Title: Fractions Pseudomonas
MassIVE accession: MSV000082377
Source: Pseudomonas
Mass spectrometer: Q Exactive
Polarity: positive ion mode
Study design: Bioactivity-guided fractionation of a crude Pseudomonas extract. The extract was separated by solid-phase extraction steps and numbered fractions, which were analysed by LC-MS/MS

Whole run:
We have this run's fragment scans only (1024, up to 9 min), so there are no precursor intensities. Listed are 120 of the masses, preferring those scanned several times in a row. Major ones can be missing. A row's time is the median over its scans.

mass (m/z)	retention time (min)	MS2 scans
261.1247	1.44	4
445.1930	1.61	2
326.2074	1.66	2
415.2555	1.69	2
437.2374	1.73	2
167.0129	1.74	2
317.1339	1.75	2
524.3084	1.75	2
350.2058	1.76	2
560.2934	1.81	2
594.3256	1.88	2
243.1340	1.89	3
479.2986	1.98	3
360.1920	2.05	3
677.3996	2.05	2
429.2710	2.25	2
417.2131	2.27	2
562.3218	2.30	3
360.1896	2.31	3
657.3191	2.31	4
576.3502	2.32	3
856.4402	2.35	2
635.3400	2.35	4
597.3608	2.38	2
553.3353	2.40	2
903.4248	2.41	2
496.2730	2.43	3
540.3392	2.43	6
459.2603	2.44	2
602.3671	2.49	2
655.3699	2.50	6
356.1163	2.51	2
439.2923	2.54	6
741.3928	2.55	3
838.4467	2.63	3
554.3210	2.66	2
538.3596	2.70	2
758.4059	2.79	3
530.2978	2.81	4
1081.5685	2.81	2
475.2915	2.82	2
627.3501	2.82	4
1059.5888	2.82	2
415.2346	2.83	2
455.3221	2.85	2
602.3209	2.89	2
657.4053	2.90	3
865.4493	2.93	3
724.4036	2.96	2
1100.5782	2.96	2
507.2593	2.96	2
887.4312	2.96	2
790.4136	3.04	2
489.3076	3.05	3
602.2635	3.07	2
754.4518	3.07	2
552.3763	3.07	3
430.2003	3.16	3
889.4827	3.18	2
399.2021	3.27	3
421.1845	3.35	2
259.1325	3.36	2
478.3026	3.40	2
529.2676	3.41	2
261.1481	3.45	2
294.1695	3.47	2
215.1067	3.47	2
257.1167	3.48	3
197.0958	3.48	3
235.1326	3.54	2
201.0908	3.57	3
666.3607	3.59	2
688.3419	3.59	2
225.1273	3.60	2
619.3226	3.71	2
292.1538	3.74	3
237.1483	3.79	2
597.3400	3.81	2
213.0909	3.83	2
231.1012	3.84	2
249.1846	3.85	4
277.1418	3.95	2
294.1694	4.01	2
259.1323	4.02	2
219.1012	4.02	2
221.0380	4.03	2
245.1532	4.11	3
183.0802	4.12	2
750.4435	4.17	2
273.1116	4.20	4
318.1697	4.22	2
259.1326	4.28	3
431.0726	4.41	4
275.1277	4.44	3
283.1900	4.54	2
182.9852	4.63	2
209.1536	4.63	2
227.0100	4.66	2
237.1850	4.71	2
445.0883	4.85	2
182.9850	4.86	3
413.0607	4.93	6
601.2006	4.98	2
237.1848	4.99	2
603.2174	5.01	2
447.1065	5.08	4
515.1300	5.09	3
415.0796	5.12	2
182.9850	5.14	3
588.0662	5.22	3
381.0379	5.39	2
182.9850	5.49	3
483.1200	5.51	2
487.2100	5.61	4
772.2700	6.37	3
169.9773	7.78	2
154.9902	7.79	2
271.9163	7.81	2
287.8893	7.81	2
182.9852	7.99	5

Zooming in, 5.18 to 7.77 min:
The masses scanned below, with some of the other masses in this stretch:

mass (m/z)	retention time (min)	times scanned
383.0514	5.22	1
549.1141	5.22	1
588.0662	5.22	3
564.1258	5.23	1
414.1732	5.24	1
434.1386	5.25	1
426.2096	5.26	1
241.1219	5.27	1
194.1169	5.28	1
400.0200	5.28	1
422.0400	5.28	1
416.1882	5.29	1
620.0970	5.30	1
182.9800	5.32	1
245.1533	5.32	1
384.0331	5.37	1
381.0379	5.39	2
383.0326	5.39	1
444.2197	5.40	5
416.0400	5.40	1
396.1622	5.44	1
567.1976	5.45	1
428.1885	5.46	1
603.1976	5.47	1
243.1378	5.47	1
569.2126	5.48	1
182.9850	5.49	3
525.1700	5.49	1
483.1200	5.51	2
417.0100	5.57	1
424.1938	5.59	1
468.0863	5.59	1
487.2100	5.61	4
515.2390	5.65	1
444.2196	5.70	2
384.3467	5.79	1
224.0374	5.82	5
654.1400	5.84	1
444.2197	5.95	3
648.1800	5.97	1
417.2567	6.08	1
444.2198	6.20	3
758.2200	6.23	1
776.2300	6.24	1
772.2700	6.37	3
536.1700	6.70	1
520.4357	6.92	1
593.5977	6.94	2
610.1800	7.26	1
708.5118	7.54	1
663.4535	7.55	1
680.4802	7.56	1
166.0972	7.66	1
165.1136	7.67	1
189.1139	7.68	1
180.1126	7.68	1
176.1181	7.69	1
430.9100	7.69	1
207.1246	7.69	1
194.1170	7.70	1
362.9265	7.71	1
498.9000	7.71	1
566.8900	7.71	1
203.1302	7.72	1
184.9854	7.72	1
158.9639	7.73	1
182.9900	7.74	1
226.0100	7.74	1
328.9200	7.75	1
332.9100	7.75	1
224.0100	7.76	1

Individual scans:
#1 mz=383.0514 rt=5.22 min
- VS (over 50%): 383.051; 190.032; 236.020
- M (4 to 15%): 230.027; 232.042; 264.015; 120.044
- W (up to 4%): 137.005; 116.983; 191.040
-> Likely formula C19H14N2O3S2 ([M+H]+, ion C19H15N2O3S2+). (p = 0.87).
Chance of each structure for C19H14N2O3S2 [M+H]+: O=C1N=C(c2ccccc2O)SC1Cc1csc(-c2ccccc2O)n1 (in silico), p=0.08 | O=C1N=C(c2ccc(O)cc2)SC1Cc1csc(-c2ccc(O)cc2)n1 (in silico), p=0.03 | none of these, p=0.89
Assigned peaks: 383.051 = C19H15N2O3S2+ (precursor) | 264.015 = C12H10NO2S2+ | 236.020 = C11H10NOS2+ | 232.042 = C12H10NO2S+ | 230.027 = C12H8NO2S+ | 190.032 = C10H8NOS+ | 137.005 = C7H5OS+ | 120.044 = C7H6NO+ | 116.983 = C4H5S2+

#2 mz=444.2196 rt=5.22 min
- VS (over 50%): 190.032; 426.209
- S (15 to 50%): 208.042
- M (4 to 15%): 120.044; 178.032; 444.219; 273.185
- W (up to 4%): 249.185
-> Likely formula C25H33NO4S ([M+H]+, ion C25H34NO4S+). (p = 0.97).
Assigned peaks: 444.219 = C25H34NO4S+ (precursor) | 426.209 = C25H32NO3S+ loss of H2O | 273.185 = C18H25O2+ | 208.042 = C10H10NO2S+ | 190.032 = C10H8NOS+ | 178.032 = C9H8NOS+ | 120.044 = C7H6NO+

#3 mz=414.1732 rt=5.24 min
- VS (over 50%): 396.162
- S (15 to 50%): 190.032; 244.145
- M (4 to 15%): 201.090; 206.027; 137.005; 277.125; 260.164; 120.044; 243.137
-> Likely formula C23H27NO4S ([M+H]+, ion C23H28NO4S+). (p = 0.99). Class: Benzene and substituted derivatives.
Assigned peaks: 396.162 = C23H26NO3S+ loss of H2O | 277.125 = C16H21O2S+ | 260.164 = C16H22NO2+ | 244.145 = C16H20O2+• | 243.137 = C16H19O2+ | 206.027 = C10H8NO2S+ | 201.090 = C13H13O2+ | 190.032 = C10H8NOS+ | 137.005 = C7H5OS+ | 120.044 = C7H6NO+

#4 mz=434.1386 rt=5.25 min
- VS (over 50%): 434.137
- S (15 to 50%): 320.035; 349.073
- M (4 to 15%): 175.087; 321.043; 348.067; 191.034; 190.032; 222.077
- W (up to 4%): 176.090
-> Tentative formulas, best first: C20H24N3O6S+ 0.33.

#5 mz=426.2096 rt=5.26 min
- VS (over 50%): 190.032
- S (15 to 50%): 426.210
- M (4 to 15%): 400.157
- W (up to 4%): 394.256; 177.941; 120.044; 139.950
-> Ion formula C25H32NO3S+; adduct and structure open. Another ion of the same compound would help confirm this. (p = 0.95).
Assigned peaks: 426.210 = C25H32NO3S+ (precursor) | 190.032 = C10H8NOS+

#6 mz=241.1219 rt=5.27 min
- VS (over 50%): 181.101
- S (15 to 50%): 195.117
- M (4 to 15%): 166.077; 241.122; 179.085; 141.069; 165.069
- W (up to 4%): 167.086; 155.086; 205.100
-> Ion formula C16H17O2+; adduct and structure open. (p = 1.00).
Assigned peaks: 241.122 = C16H17O2+ (precursor) | 195.117 = C15H15+ loss of CH2O2 | 181.101 = C14H13+ loss of C2H4O2 | 179.085 = C14H11+ loss of C2H6O2 | 166.077 = C13H10+• | 165.069 = C13H9+ loss of C3H8O2 | 141.069 = C11H9+

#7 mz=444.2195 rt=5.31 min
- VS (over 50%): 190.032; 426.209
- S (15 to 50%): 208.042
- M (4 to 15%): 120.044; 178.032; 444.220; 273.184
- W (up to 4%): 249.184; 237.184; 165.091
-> Likely formula C25H33NO4S ([M+H]+, ion C25H34NO4S+). (p = 0.97).
Assigned peaks: 444.220 = C25H34NO4S+ (precursor) | 426.209 = C25H32NO3S+ loss of H2O | 273.184 = C18H25O2+ | 208.042 = C10H10NO2S+ | 190.032 = C10H8NOS+ | 178.032 = C9H8NOS+ | 120.044 = C7H6NO+

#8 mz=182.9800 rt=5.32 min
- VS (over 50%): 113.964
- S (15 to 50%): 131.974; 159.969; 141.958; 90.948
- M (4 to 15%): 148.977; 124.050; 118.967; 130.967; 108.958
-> Likely inorganic or metal-containing ion. (p = 0.80)

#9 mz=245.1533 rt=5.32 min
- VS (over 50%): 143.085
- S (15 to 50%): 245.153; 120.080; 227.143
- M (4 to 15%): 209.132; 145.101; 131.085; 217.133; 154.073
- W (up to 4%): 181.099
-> Formula only (level 4): ion C16H21O2+; adduct uncertain.
Assigned peaks: 245.153 = C16H21O2+ (precursor) | 227.143 = C16H19O+ loss of H2O | 209.132 = C16H17+ loss of 2 H2O | 145.101 = C11H13+ | 143.085 = C11H11+ | 131.085 = C10H11+

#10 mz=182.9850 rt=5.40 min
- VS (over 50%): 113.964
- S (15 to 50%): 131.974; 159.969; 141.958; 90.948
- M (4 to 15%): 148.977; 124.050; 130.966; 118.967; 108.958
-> Reads as iron adduct ion (FeC5H7N2O2+). (p = 0.91)

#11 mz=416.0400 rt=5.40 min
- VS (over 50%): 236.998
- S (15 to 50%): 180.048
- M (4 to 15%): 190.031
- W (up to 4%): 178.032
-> Tentative formulas, best first: C14H14N3O10S+ 0.19.

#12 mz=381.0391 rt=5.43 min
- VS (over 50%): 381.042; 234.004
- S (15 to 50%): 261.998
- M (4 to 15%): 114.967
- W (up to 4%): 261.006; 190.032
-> Tentative formulas, best first: C15H13N2O8S+ 0.69. If right, neutral C15H12N2O8S, [M+H]+.

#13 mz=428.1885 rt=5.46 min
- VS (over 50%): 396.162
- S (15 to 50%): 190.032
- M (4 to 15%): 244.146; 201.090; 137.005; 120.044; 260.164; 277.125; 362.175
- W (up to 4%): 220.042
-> Likely formula C24H29NO4S ([M+H]+, ion C24H30NO4S+). (p = 0.95).
Assigned peaks: 396.162 = C23H26NO3S+ loss of CH4O | 362.175 = C23H24NO3+ | 277.125 = C16H21O2S+ | 260.164 = C16H22NO2+ | 244.146 = C16H20O2+• | 201.090 = C13H13O2+ | 190.032 = C10H8NOS+ | 137.005 = C7H5OS+ | 120.044 = C7H6NO+

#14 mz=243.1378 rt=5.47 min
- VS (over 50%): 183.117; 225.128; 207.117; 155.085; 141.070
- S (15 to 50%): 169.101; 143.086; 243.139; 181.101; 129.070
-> Ion formula C16H19O2+; adduct and structure open. (p = 1.00).
Assigned peaks: 243.139 = C16H19O2+ (precursor) | 225.128 = C16H17O+ loss of H2O | 207.117 = C16H15+ loss of 2 H2O | 183.117 = C14H15+ loss of C2H4O2 | 181.101 = C14H13+ loss of C2H6O2 | 169.101 = C13H13+ loss of C3H6O2 | 155.085 = C12H11+ loss of C4H8O2 | 143.086 = C11H11+ | 141.070 = C11H9+ | 129.070 = C10H9+

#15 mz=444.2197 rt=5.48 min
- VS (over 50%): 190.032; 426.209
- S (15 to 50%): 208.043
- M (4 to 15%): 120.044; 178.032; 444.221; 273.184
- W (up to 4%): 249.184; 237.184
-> Likely formula C25H33NO4S ([M+H]+, ion C25H34NO4S+). (p = 0.97).
Assigned peaks: 444.221 = C25H34NO4S+ (precursor) | 426.209 = C25H32NO3S+ loss of H2O | 273.184 = C18H25O2+ | 208.043 = C10H10NO2S+ | 190.032 = C10H8NOS+ | 178.032 = C9H8NOS+ | 120.044 = C7H6NO+

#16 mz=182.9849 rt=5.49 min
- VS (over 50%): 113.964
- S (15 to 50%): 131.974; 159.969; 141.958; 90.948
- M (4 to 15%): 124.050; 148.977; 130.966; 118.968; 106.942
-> Likely inorganic or metal-containing ion. (p = 0.80)

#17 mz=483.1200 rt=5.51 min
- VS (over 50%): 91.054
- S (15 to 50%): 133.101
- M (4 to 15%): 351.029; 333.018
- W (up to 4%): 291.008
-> Fragments with one fitting formula: 133.101 C10H13+, 91.054 C7H7+. Tentative formulas, best first: C15H23N4O14+ 0.17.

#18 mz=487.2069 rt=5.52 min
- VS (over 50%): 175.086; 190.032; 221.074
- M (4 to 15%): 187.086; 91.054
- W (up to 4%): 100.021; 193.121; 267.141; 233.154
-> Fragments with one fitting formula: 91.054 C7H7+. Tentative formulas, best first: C26H35N2O3S2+ 0.09.

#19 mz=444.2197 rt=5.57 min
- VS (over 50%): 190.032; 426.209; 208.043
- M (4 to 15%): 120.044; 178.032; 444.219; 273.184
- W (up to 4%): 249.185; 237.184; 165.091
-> Likely formula C25H33NO4S ([M+H]+, ion C25H34NO4S+). (p = 0.97).
Assigned peaks: 444.219 = C25H34NO4S+ (precursor) | 426.209 = C25H32NO3S+ loss of H2O | 273.184 = C18H25O2+ | 208.043 = C10H10NO2S+ | 190.032 = C10H8NOS+ | 178.032 = C9H8NOS+ | 120.044 = C7H6NO+

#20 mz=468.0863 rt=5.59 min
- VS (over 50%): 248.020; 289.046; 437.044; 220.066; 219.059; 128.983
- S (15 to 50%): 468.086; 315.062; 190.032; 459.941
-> Likely formula C23H21N3O2S3 ([M+H]+, ion C23H22N3O2S3+). (p = 0.96).
Assigned peaks: 468.086 = C23H22N3O2S3+ (precursor) | 437.044 = C22H17N2O2S3+ loss of CH5N | 315.062 = C16H15N2OS2+ | 289.046 = C14H13N2OS2+ | 248.020 = C12H10NOS2+ | 220.066 = C11H12N2OS+• | 219.059 = C11H11N2OS+ | 190.032 = C10H8NOS+ | 128.983 = C5H5S2+

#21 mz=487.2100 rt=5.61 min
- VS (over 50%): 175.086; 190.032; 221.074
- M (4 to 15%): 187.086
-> Tentative formulas, best first: C22H35N2O8S+ 0.28.

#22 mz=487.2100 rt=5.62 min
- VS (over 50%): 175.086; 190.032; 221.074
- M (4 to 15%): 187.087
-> Tentative formulas, best first: C22H35N2O8S+ 0.28.

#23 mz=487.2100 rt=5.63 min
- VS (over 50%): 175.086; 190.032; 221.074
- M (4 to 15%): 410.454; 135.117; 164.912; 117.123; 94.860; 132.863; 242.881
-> Fragments with one fitting formula: 135.117 C10H15+. Tentative formulas, best first: C22H35N2O8S+ 0.16.

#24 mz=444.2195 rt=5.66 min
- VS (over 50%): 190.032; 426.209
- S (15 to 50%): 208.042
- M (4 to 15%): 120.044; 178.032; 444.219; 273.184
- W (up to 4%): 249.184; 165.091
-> Likely formula C25H33NO4S ([M+H]+, ion C25H34NO4S+). (p = 0.97).
Assigned peaks: 444.219 = C25H34NO4S+ (precursor) | 426.209 = C25H32NO3S+ loss of H2O | 273.184 = C18H25O2+ | 208.042 = C10H10NO2S+ | 190.032 = C10H8NOS+ | 178.032 = C9H8NOS+ | 120.044 = C7H6NO+

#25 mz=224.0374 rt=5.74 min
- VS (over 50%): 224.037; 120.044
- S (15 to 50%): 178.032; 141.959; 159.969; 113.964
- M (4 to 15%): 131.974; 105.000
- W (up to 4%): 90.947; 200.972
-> [M+H]+ of C10H9NO3S; best candidate, uncertain: Dihydroaeruginoic acid, O=C(O)C1CSC(c2ccccc2O)=N1. (p = 0.66). Class: Carboxylic acids and derivatives.
Chance of each structure for C10H9NO3S [M+H]+: Dihydroaeruginoic acid, O=C(O)C1CSC(c2ccccc2O)=N1, p=0.66 | O=C(O)C1CSC(c2ccc(O)cc2)=N1, p=0.04 | O=C(O)C1CN=C(c2cccc(O)c2)S1, p=0.04 | O=C(O)C1CN=C(c2ccccc2O)S1, p=0.03 | none of these, p=0.23
Assigned peaks: 224.037 = C10H10NO3S+ (precursor) | 178.032 = C9H8NOS+ loss of CH2O2 | 141.959 = C4NO3S+ loss of C6H10 | 131.974 = C3H2NO3S+ loss of C7H8 | 120.044 = C7H6NO+ | 113.964 = C3NO2S+ | 105.000 = C3H5O2S+

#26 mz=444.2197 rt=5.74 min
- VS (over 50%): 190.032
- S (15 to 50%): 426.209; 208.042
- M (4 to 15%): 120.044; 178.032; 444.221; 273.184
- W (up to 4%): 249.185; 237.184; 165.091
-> Likely formula C25H33NO4S ([M+H]+, ion C25H34NO4S+). (p = 0.97).
Assigned peaks: 444.221 = C25H34NO4S+ (precursor) | 426.209 = C25H32NO3S+ loss of H2O | 273.184 = C18H25O2+ | 208.042 = C10H10NO2S+ | 190.032 = C10H8NOS+ | 178.032 = C9H8NOS+ | 120.044 = C7H6NO+

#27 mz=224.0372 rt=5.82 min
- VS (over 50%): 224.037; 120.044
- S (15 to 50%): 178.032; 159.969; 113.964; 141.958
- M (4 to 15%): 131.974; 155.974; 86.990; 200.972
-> [M+H]+ of C10H9NO3S; best candidate, uncertain: Dihydroaeruginoic acid, O=C(O)C1CSC(c2ccccc2O)=N1. (p = 0.66).
Chance of each structure for C10H9NO3S [M+H]+: Dihydroaeruginoic acid, O=C(O)C1CSC(c2ccccc2O)=N1, p=0.66 | O=C(O)C1CSC(c2ccc(O)cc2)=N1, p=0.04 | O=C(O)C1CN=C(c2cccc(O)c2)S1, p=0.04 | O=C(O)C1CN=C(c2ccccc2O)S1, p=0.03 | none of these, p=0.23
Assigned peaks: 224.037 = C10H10NO3S+ (precursor) | 178.032 = C9H8NOS+ loss of CH2O2 | 141.958 = C4NO3S+ loss of C6H10 | 131.974 = C3H2NO3S+ loss of C7H8 | 120.044 = C7H6NO+ | 113.964 = C3NO2S+ | 86.990 = C3H3OS+

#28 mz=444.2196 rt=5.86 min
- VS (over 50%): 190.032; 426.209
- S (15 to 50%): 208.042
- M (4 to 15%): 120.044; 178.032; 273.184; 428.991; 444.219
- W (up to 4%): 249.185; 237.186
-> Likely formula C25H33NO4S ([M+H]+, ion C25H34NO4S+). (p = 0.97).
Assigned peaks: 444.219 = C25H34NO4S+ (precursor) | 426.209 = C25H32NO3S+ loss of H2O | 273.184 = C18H25O2+ | 208.042 = C10H10NO2S+ | 190.032 = C10H8NOS+ | 178.032 = C9H8NOS+ | 120.044 = C7H6NO+

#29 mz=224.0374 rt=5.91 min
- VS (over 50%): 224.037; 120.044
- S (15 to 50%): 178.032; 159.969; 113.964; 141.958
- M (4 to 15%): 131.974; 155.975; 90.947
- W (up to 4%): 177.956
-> [M+H]+ of C10H9NO3S; best candidate, uncertain: Dihydroaeruginoic acid, O=C(O)C1CSC(c2ccccc2O)=N1. (p = 0.66). Class: Carboxylic acids and derivatives.
Chance of each structure for C10H9NO3S [M+H]+: Dihydroaeruginoic acid, O=C(O)C1CSC(c2ccccc2O)=N1, p=0.66 | O=C(O)C1CSC(c2ccc(O)cc2)=N1, p=0.04 | O=C(O)C1CN=C(c2cccc(O)c2)S1, p=0.04 | O=C(O)C1CN=C(c2ccccc2O)S1, p=0.03 | none of these, p=0.23
Assigned peaks: 224.037 = C10H10NO3S+ (precursor) | 178.032 = C9H8NOS+ loss of CH2O2 | 141.958 = C4NO3S+ loss of C6H10 | 131.974 = C3H2NO3S+ loss of C7H8 | 120.044 = C7H6NO+ | 113.964 = C3NO2S+

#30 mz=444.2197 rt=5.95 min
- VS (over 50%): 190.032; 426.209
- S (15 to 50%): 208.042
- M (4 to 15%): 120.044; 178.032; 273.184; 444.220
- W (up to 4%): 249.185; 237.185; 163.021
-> Likely formula C25H33NO4S ([M+H]+, ion C25H34NO4S+). (p = 0.97).
Assigned peaks: 444.220 = C25H34NO4S+ (precursor) | 426.209 = C25H32NO3S+ loss of H2O | 273.184 = C18H25O2+ | 208.042 = C10H10NO2S+ | 190.032 = C10H8NOS+ | 178.032 = C9H8NOS+ | 120.044 = C7H6NO+

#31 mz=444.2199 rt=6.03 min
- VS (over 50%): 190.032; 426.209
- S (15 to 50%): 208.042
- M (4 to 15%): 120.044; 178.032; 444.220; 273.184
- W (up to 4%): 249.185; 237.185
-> Likely formula C25H33NO4S ([M+H]+, ion C25H34NO4S+). (p = 0.97).
Assigned peaks: 444.220 = C25H34NO4S+ (precursor) | 426.209 = C25H32NO3S+ loss of H2O | 273.184 = C18H25O2+ | 208.042 = C10H10NO2S+ | 190.032 = C10H8NOS+ | 178.032 = C9H8NOS+ | 120.044 = C7H6NO+

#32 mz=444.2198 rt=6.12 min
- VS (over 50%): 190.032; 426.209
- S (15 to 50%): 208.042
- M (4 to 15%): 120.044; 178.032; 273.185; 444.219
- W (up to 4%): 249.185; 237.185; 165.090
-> Likely formula C25H33NO4S ([M+H]+, ion C25H34NO4S+). (p = 0.97).
Assigned peaks: 444.219 = C25H34NO4S+ (precursor) | 426.209 = C25H32NO3S+ loss of H2O | 273.185 = C18H25O2+ | 208.042 = C10H10NO2S+ | 190.032 = C10H8NOS+ | 178.032 = C9H8NOS+ | 120.044 = C7H6NO+

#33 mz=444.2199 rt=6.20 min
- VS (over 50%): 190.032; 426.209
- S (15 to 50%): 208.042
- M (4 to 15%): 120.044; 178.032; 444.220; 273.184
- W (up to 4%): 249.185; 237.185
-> Likely formula C25H33NO4S ([M+H]+, ion C25H34NO4S+). (p = 0.97).
Assigned peaks: 444.220 = C25H34NO4S+ (precursor) | 426.209 = C25H32NO3S+ loss of H2O | 273.184 = C18H25O2+ | 208.042 = C10H10NO2S+ | 190.032 = C10H8NOS+ | 178.032 = C9H8NOS+ | 120.044 = C7H6NO+

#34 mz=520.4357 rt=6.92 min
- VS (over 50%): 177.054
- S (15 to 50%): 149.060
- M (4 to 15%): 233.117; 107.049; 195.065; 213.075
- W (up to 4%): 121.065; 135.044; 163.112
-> Likely formula C32H54O4 ([M+NH4]+, ion C32H58NO4+). (p = 0.93).
Assigned peaks: 233.117 = C14H17O3+ | 195.065 = C10H11O4+ | 177.054 = C10H9O3+ | 149.060 = C9H9O2+ | 107.049 = C7H7O+

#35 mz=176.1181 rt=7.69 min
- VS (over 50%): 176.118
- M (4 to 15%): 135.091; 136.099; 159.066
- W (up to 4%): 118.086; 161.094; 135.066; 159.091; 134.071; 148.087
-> Ion formula C10H14N3+; adduct and structure open. (p = 0.95).
Assigned peaks: 176.118 = C10H14N3+ (precursor) | 161.094 = C9H11N3+• | 159.091 = C10H11N2+ loss of NH3 | 148.087 = C8H10N3+ loss of C2H4 | 136.099 = C8H12N2+• | 135.091 = C8H11N2+ loss of C2H3N | 134.071 = C7H8N3+ loss of C3H6

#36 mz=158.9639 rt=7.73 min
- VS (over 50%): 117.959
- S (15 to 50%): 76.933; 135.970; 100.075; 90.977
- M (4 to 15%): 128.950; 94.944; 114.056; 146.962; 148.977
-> Likely salt cluster ion. (p = 0.80)

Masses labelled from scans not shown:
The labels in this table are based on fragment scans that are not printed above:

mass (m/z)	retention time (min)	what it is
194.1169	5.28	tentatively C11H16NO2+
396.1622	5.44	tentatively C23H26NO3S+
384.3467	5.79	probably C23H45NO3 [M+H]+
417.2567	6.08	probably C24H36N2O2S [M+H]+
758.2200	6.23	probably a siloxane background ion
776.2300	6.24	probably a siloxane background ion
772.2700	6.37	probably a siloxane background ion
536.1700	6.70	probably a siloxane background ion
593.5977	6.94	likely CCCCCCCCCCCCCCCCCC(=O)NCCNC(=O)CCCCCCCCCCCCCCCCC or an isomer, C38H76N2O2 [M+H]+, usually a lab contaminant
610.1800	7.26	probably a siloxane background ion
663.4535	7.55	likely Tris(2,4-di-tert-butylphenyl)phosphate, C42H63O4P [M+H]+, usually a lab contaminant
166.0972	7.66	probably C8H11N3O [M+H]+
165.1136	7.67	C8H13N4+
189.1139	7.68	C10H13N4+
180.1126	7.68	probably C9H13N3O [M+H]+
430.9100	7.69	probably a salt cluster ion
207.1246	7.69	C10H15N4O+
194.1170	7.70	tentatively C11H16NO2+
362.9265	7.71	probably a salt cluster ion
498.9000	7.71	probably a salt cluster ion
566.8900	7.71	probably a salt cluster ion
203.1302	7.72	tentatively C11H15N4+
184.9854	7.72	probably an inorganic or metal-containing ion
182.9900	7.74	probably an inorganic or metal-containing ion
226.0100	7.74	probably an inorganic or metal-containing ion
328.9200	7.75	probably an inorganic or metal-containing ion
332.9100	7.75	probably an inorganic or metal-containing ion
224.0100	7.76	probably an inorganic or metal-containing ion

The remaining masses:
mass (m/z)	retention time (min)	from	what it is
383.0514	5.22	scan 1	probably C19H14N2O3S2 [M+H]+
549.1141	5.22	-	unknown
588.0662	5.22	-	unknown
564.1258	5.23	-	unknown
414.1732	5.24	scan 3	probably C23H27NO4S [M+H]+
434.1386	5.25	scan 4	unknown
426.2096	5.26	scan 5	probably C25H32NO3S+
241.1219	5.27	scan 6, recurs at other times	C16H17O2+ (perhaps background, or a peak's tail)
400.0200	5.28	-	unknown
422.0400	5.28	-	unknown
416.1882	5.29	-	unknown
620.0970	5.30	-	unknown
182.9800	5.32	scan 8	probably an inorganic or metal-containing ion
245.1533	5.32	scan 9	C16H21O2+
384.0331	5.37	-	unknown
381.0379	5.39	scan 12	unknown
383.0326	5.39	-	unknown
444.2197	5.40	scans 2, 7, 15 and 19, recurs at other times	probably C25H33NO4S [M+H]+ (perhaps background, or a peak's tail)
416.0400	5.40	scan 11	unknown
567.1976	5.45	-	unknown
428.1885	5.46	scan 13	probably C24H29NO4S [M+H]+
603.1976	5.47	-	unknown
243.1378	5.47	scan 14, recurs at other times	C16H19O2+ (perhaps background, or a peak's tail)
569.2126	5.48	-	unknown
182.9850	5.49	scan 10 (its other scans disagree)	probably an iron adduct ion
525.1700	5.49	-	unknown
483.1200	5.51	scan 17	unknown
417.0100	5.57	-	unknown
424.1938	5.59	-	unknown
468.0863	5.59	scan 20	probably C23H21N3O2S3 [M+H]+
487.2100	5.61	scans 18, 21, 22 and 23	unknown
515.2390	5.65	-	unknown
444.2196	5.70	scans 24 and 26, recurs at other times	probably C25H33NO4S [M+H]+ (perhaps background, or a peak's tail)
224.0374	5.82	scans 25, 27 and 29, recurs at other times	tentatively Dihydroaeruginoic acid, C10H9NO3S [M+H]+ (perhaps background, or a peak's tail)
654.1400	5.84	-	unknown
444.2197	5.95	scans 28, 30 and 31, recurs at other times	probably C25H33NO4S [M+H]+ (perhaps background, or a peak's tail)
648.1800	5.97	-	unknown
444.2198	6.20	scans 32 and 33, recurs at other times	probably C25H33NO4S [M+H]+ (perhaps background, or a peak's tail)
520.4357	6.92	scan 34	probably C32H54O4 [M+NH4]+
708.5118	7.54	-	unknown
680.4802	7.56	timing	probably [M+NH4]+ of the molecule that gives 663.4535 (likely Tris(2,4-di-tert-butylphenyl)phosphate), usually a lab contaminant
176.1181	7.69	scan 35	C10H14N3+
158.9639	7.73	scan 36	probably a salt cluster ion

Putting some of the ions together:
- At 7.55 min, 2 masses probably come from one molecule, likely Tris(2,4-di-tert-butylphenyl)phosphate (C42H63O4P), usually a lab contaminant: 663.4535 [M+H]+ and 680.4802 [M+NH4]+.